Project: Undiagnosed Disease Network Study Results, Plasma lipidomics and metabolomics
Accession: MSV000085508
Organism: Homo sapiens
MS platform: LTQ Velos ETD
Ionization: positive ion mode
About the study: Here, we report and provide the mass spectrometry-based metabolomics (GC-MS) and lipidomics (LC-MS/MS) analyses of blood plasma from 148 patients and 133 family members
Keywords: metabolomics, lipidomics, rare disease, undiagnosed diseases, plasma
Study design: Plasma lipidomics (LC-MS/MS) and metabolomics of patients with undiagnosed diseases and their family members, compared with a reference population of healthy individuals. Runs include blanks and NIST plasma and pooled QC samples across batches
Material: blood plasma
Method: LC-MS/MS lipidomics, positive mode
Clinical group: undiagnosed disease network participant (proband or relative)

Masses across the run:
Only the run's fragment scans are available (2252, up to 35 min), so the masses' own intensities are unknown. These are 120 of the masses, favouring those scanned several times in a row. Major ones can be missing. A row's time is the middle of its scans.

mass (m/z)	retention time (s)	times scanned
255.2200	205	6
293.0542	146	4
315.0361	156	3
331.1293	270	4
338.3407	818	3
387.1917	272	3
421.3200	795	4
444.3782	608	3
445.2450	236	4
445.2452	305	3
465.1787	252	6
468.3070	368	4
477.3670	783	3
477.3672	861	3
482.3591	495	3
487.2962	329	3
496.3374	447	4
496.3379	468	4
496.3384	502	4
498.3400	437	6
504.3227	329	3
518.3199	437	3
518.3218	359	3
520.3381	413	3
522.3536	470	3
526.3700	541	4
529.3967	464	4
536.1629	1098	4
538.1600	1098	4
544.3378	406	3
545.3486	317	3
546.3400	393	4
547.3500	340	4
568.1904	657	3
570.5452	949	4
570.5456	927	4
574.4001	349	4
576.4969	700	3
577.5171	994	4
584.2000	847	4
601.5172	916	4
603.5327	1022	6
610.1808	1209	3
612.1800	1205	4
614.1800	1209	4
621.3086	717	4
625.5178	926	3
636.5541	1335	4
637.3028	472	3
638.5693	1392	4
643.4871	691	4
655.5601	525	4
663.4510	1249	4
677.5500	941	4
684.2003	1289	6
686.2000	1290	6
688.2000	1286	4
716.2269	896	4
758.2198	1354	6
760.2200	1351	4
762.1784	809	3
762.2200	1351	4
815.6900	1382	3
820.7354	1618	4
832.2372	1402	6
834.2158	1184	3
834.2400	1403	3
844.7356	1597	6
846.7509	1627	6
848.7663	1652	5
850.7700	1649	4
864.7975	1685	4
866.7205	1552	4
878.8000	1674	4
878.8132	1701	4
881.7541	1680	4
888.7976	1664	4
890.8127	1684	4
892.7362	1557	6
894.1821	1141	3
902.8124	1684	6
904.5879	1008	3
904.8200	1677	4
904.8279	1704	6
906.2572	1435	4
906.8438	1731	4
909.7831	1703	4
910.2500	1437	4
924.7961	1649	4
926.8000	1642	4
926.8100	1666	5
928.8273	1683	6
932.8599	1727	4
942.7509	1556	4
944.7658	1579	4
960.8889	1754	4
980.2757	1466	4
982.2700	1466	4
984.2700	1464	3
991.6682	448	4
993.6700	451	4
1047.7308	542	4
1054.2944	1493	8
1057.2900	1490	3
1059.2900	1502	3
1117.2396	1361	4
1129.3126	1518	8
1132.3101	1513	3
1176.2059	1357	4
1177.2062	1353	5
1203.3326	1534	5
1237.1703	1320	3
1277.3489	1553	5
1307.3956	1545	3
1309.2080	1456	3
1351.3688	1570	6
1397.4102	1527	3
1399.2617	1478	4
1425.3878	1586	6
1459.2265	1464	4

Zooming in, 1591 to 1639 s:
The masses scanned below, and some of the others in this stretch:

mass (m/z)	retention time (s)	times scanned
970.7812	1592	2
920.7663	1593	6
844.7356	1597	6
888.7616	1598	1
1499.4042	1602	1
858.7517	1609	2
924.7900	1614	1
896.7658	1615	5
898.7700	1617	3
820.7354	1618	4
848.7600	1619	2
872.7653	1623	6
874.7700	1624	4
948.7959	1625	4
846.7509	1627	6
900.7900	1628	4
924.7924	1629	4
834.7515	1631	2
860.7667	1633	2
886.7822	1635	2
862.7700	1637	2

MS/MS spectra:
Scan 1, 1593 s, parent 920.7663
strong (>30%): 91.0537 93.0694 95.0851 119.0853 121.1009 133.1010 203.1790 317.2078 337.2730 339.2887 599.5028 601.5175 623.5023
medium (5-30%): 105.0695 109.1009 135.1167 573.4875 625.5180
Level 3: TG 56:8 | C59H98O6 | [M+NH4]+.
Fragment ions: 91.0537 C7H7+ | 93.0694 C7H9+ | 95.0851 C7H11+ | 105.0695 C8H9+ | 109.1009 C8H13+ | 119.0853 C9H11+ | 121.1009 C9H13+ | 133.1010 C10H13+ | 135.1167 C10H15+ | 203.1790 C15H23+ | 337.2730 C21H37O3+ | 339.2887 C21H39O3+ | 573.4875 C37H65O4+ | 599.5028 C39H67O4+ | 601.5175 C39H69O4+ | 623.5023 C41H67O4+ | 625.5180 C41H69O4+

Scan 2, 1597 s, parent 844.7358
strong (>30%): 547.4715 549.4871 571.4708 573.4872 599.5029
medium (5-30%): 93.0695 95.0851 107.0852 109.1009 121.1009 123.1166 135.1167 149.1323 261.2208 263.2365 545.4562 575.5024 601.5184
[M+NH4]+ of TG 50:4, C53H94O6 (rule-based lipid annotation).
Fragment ions: 93.0695 C7H9+ | 95.0851 C7H11+ | 107.0852 C8H11+ | 109.1009 C8H13+ | 121.1009 C9H13+ | 123.1166 C9H15+ | 135.1167 C10H15+ | 149.1323 C11H17+ | 261.2208 C18H29O+ | 263.2365 C18H31O+ | 545.4562 C35H61O4+ | 547.4715 C35H63O4+ | 549.4871 C35H65O4+ | 571.4708 C37H63O4+ | 573.4872 C37H65O4+ | 575.5024 C37H67O4+ | 599.5029 C39H67O4+ | 601.5184 C39H69O4+

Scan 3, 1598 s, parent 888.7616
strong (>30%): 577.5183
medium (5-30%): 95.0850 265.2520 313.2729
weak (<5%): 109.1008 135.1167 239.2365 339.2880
Tentative composition C55H102NO7+.
Fragment ions: 95.0850 C7H11+ | 109.1008 C8H13+ | 239.2365 C16H31O+ | 265.2520 C18H33O+ | 313.2729 C19H37O3+ | 577.5183 C37H69O4+

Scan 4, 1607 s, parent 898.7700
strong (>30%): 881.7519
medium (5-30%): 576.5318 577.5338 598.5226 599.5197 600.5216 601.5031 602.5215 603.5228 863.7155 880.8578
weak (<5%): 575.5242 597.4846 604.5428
Tentative composition C57H102NO6+. What was isolated is the M+2 isotope of that ion.

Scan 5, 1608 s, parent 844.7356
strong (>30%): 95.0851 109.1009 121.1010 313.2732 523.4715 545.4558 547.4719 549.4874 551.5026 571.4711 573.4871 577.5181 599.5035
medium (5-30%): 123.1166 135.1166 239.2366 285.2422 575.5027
[M+NH4]+ of TG 50:4, C53H94O6 (rule-based lipid annotation).
Fragment ions: 95.0851 C7H11+ | 109.1009 C8H13+ | 121.1010 C9H13+ | 123.1166 C9H15+ | 135.1166 C10H15+ | 239.2366 C16H31O+ | 285.2422 C17H33O3+ | 313.2732 C19H37O3+ | 523.4715 C33H63O4+ | 545.4558 C35H61O4+ | 547.4719 C35H63O4+ | 549.4874 C35H65O4+ | 551.5026 C35H67O4+ | 571.4711 C37H63O4+ | 573.4871 C37H65O4+ | 575.5027 C37H67O4+ | 577.5181 C37H69O4+ | 599.5035 C39H67O4+

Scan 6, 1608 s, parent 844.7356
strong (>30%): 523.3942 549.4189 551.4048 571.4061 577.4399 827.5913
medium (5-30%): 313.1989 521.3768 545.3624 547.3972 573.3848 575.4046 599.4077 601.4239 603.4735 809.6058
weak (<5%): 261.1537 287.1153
Tentative composition C53H98NO6+. Some main peaks are unassigned, so the spectrum may be mixed.

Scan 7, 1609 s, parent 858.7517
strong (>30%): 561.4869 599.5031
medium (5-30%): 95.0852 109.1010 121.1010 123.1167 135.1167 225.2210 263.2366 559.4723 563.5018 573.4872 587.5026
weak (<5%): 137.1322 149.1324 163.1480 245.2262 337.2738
triacylglycerol; TG 51:4; C54H96O6; [M+NH4]+.
Fragment ions: 95.0852 C7H11+ | 109.1010 C8H13+ | 121.1010 C9H13+ | 123.1167 C9H15+ | 135.1167 C10H15+ | 137.1322 C10H17+ | 149.1324 C11H17+ | 225.2210 C15H29O+ | 245.2262 C18H29+ | 263.2366 C18H31O+ | 559.4723 C36H63O4+ | 561.4869 C36H65O4+ | 563.5018 C36H67O4+ | 573.4872 C37H65O4+ | 587.5026 C38H67O4+ | 599.5031 C39H67O4+

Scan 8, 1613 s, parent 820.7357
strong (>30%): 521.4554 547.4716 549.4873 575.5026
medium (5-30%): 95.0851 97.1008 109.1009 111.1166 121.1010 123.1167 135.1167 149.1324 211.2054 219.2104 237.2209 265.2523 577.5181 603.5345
Level 3: TG 48:2 | C51H94O6 | [M+NH4]+. Sum composition; the individual chains are not resolved.
Fragment ions: 95.0851 C7H11+ | 97.1008 C7H13+ | 109.1009 C8H13+ | 111.1166 C8H15+ | 121.1010 C9H13+ | 123.1167 C9H15+ | 135.1167 C10H15+ | 149.1324 C11H17+ | 211.2054 C14H27O+ | 219.2104 C16H27+ | 237.2209 C16H29O+ | 265.2523 C18H33O+ | 521.4554 C33H61O4+ | 547.4716 C35H63O4+ | 549.4873 C35H65O4+ | 575.5026 C37H67O4+ | 577.5181 C37H69O4+ | 603.5345 C39H71O4+

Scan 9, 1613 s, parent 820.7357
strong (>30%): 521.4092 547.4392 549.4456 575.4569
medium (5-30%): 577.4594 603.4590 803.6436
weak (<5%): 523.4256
Tentative composition C51H98NO6+. This scan alone may not settle the call. Some main peaks are unassigned, so the spectrum may be mixed.

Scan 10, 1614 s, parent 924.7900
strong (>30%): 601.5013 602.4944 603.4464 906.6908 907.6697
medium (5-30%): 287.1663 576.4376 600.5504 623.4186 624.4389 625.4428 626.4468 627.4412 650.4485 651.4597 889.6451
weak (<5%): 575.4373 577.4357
Tentative composition C59H104NO6+. What was isolated is the M+2 isotope of that ion.

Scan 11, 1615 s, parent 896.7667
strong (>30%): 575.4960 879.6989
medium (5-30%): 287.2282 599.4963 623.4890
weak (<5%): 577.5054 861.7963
The ion is C57H102NO6+.

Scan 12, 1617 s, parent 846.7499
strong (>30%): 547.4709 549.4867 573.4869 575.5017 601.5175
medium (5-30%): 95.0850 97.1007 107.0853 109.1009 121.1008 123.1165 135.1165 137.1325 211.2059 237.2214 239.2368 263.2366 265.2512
Level 3: TG 50:3 | C53H96O6 | [M+NH4]+.
Fragment ions: 95.0850 C7H11+ | 97.1007 C7H13+ | 107.0853 C8H11+ | 109.1009 C8H13+ | 121.1008 C9H13+ | 123.1165 C9H15+ | 135.1165 C10H15+ | 137.1325 C10H17+ | 211.2059 C14H27O+ | 237.2214 C16H29O+ | 239.2368 C16H31O+ | 263.2366 C18H31O+ | 265.2512 C18H33O+ | 547.4709 C35H63O4+ | 549.4867 C35H65O4+ | 573.4869 C37H65O4+ | 575.5017 C37H67O4+ | 601.5175 C39H69O4+

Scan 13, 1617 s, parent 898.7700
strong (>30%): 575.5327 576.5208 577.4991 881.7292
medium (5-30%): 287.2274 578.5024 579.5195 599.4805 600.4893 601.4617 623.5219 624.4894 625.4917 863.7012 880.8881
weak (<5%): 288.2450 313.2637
The ion is C57H102NO6+. What was isolated is the M+2 isotope of that ion.

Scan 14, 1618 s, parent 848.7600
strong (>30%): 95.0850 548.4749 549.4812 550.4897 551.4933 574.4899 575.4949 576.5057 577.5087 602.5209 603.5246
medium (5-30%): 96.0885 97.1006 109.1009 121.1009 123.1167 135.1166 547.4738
Tentative composition C53H100NO6+. What was isolated is the M+2 isotope of that ion.

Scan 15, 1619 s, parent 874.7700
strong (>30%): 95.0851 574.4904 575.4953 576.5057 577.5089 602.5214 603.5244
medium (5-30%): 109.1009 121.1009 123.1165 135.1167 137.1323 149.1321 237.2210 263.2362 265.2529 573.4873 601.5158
The ion is C55H102NO6+. What was isolated is the M+2 isotope of that ion.

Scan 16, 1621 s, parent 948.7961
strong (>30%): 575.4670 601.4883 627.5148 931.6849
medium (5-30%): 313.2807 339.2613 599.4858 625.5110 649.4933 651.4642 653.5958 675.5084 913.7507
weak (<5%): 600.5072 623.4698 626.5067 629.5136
Tentative composition C61H106NO6+. Some main peaks are unassigned, so the spectrum may be mixed.

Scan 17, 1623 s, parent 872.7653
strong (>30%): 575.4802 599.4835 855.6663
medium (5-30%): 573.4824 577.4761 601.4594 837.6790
Tentative composition C55H102NO6+. Some main peaks are unassigned, so the spectrum may be mixed.

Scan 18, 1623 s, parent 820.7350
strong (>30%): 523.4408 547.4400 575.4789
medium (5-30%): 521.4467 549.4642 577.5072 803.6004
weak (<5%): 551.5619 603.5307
Tentative composition C51H98NO6+. This scan alone may not settle the call. Some main peaks are unassigned, so the spectrum may be mixed.

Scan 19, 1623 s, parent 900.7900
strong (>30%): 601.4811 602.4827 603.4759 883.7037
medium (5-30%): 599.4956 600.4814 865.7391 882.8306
The ion is C57H104NO6+. What was isolated is the M+2 isotope of that ion.

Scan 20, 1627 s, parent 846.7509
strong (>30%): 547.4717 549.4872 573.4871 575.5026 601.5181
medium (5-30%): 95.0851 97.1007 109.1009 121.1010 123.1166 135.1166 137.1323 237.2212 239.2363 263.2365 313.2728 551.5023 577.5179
Level 3: TG 50:3 | C53H96O6 | [M+NH4]+. Sum composition; the individual chains are not resolved.
Fragment ions: 95.0851 C7H11+ | 97.1007 C7H13+ | 109.1009 C8H13+ | 121.1010 C9H13+ | 123.1166 C9H15+ | 135.1166 C10H15+ | 137.1323 C10H17+ | 237.2212 C16H29O+ | 239.2363 C16H31O+ | 263.2365 C18H31O+ | 313.2728 C19H37O3+ | 547.4717 C35H63O4+ | 549.4872 C35H65O4+ | 551.5023 C35H67O4+ | 573.4871 C37H65O4+ | 575.5026 C37H67O4+ | 577.5179 C37H69O4+ | 601.5181 C39H69O4+

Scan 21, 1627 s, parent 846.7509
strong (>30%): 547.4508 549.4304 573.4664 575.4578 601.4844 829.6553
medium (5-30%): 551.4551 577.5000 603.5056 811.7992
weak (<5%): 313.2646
Tentative composition C53H100NO6+. Some main peaks are unassigned, so the spectrum may be mixed.

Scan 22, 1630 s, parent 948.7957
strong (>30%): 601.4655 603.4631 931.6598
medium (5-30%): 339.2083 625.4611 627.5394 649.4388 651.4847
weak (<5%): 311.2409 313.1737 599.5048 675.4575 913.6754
The ion is C61H106NO6+. This scan alone may not settle the call.

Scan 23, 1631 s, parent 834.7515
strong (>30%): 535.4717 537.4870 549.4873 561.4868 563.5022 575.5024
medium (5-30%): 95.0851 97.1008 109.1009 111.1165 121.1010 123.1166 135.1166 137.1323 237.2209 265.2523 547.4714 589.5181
[M+NH4]+ of TG 49:2, C52H96O6 (rule-based lipid annotation).
Fragment ions: 95.0851 C7H11+ | 97.1008 C7H13+ | 109.1009 C8H13+ | 111.1165 C8H15+ | 121.1010 C9H13+ | 123.1166 C9H15+ | 135.1166 C10H15+ | 137.1323 C10H17+ | 237.2209 C16H29O+ | 265.2523 C18H33O+ | 535.4717 C34H63O4+ | 537.4870 C34H65O4+ | 547.4714 C35H63O4+ | 549.4873 C35H65O4+ | 561.4868 C36H65O4+ | 563.5022 C36H67O4+ | 575.5024 C37H67O4+ | 589.5181 C38H69O4+

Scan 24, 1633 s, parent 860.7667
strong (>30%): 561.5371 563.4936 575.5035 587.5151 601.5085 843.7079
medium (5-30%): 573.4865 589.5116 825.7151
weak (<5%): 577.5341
Level 3: TG 51:3 | C54H98O6 | [M+NH4]+. Only the total of carbons and double bonds is known.
Fragment ions: 573.4865 C37H65O4+ | 575.5035 C37H67O4+

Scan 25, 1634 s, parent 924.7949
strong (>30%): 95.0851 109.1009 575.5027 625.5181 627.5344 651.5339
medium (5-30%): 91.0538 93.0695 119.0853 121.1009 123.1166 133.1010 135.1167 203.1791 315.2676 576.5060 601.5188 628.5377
Lipid: TG 56:6 (C59H102O6, [M+NH4]+). Sum composition; the individual chains are not resolved.
Fragment ions: 91.0538 C7H7+ | 93.0695 C7H9+ | 95.0851 C7H11+ | 109.1009 C8H13+ | 119.0853 C9H11+ | 121.1009 C9H13+ | 123.1166 C9H15+ | 133.1010 C10H13+ | 135.1167 C10H15+ | 203.1791 C15H23+ | 315.2676 C22H35O+ | 575.5027 C37H67O4+ | 601.5188 C39H69O4+ | 625.5181 C41H69O4+ | 627.5344 C41H71O4+ | 651.5339 C43H71O4+

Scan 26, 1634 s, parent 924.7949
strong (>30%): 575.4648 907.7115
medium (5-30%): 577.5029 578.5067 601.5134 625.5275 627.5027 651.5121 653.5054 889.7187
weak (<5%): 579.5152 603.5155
The ion is C59H106NO6+. This scan alone may not settle the call. Some main peaks are unassigned, so the spectrum may be mixed.

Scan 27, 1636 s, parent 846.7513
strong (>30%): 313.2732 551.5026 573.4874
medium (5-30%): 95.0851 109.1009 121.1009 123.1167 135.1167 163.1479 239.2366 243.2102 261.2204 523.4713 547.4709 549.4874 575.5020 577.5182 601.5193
Level 3: TG 50:3 | C53H96O6 | [M+NH4]+.
Fragment ions: 95.0851 C7H11+ | 109.1009 C8H13+ | 121.1009 C9H13+ | 123.1167 C9H15+ | 135.1167 C10H15+ | 163.1479 C12H19+ | 239.2366 C16H31O+ | 243.2102 C18H27+ | 261.2204 C18H29O+ | 313.2732 C19H37O3+ | 523.4713 C33H63O4+ | 547.4709 C35H63O4+ | 549.4874 C35H65O4+ | 551.5026 C35H67O4+ | 573.4874 C37H65O4+ | 575.5020 C37H67O4+ | 577.5182 C37H69O4+ | 601.5193 C39H69O4+

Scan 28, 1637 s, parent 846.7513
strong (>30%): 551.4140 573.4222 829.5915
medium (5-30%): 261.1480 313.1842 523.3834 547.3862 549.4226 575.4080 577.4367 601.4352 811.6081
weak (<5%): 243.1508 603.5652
The ion is C53H100NO6+. This scan alone may not settle the call. Some main peaks are unassigned, so the spectrum may be mixed.

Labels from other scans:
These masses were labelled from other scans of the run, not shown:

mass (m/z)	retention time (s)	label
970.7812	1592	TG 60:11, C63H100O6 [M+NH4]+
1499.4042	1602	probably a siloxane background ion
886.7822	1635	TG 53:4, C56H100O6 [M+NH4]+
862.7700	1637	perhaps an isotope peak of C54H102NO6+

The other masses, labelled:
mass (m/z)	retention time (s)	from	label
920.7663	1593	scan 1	TG 56:8, C59H98O6 [M+NH4]+
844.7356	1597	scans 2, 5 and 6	TG 50:4, C53H94O6 [M+NH4]+
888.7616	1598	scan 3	tentatively C55H102NO7+
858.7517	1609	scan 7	TG 51:4, C54H96O6 [M+NH4]+
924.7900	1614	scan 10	perhaps an isotope peak of C59H104NO6+
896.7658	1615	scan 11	probably C57H102NO6+
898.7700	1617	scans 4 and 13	perhaps an isotope peak of C57H102NO6+
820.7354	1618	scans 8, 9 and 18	TG 48:2, C51H94O6 [M+NH4]+
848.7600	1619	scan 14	perhaps an isotope peak of C53H100NO6+
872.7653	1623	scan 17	tentatively C55H102NO6+ (the spectrum may be mixed)
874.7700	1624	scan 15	perhaps an isotope peak of C55H102NO6+
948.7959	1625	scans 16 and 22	tentatively C61H106NO6+ (the spectrum may be mixed)
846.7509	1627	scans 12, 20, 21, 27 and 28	TG 50:3, C53H96O6 [M+NH4]+
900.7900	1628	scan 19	perhaps an isotope peak of C57H104NO6+
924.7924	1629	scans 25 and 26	TG 56:6, C59H102O6 [M+NH4]+
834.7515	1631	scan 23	TG 49:2, C52H96O6 [M+NH4]+
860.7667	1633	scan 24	TG 51:3, C54H98O6 [M+NH4]+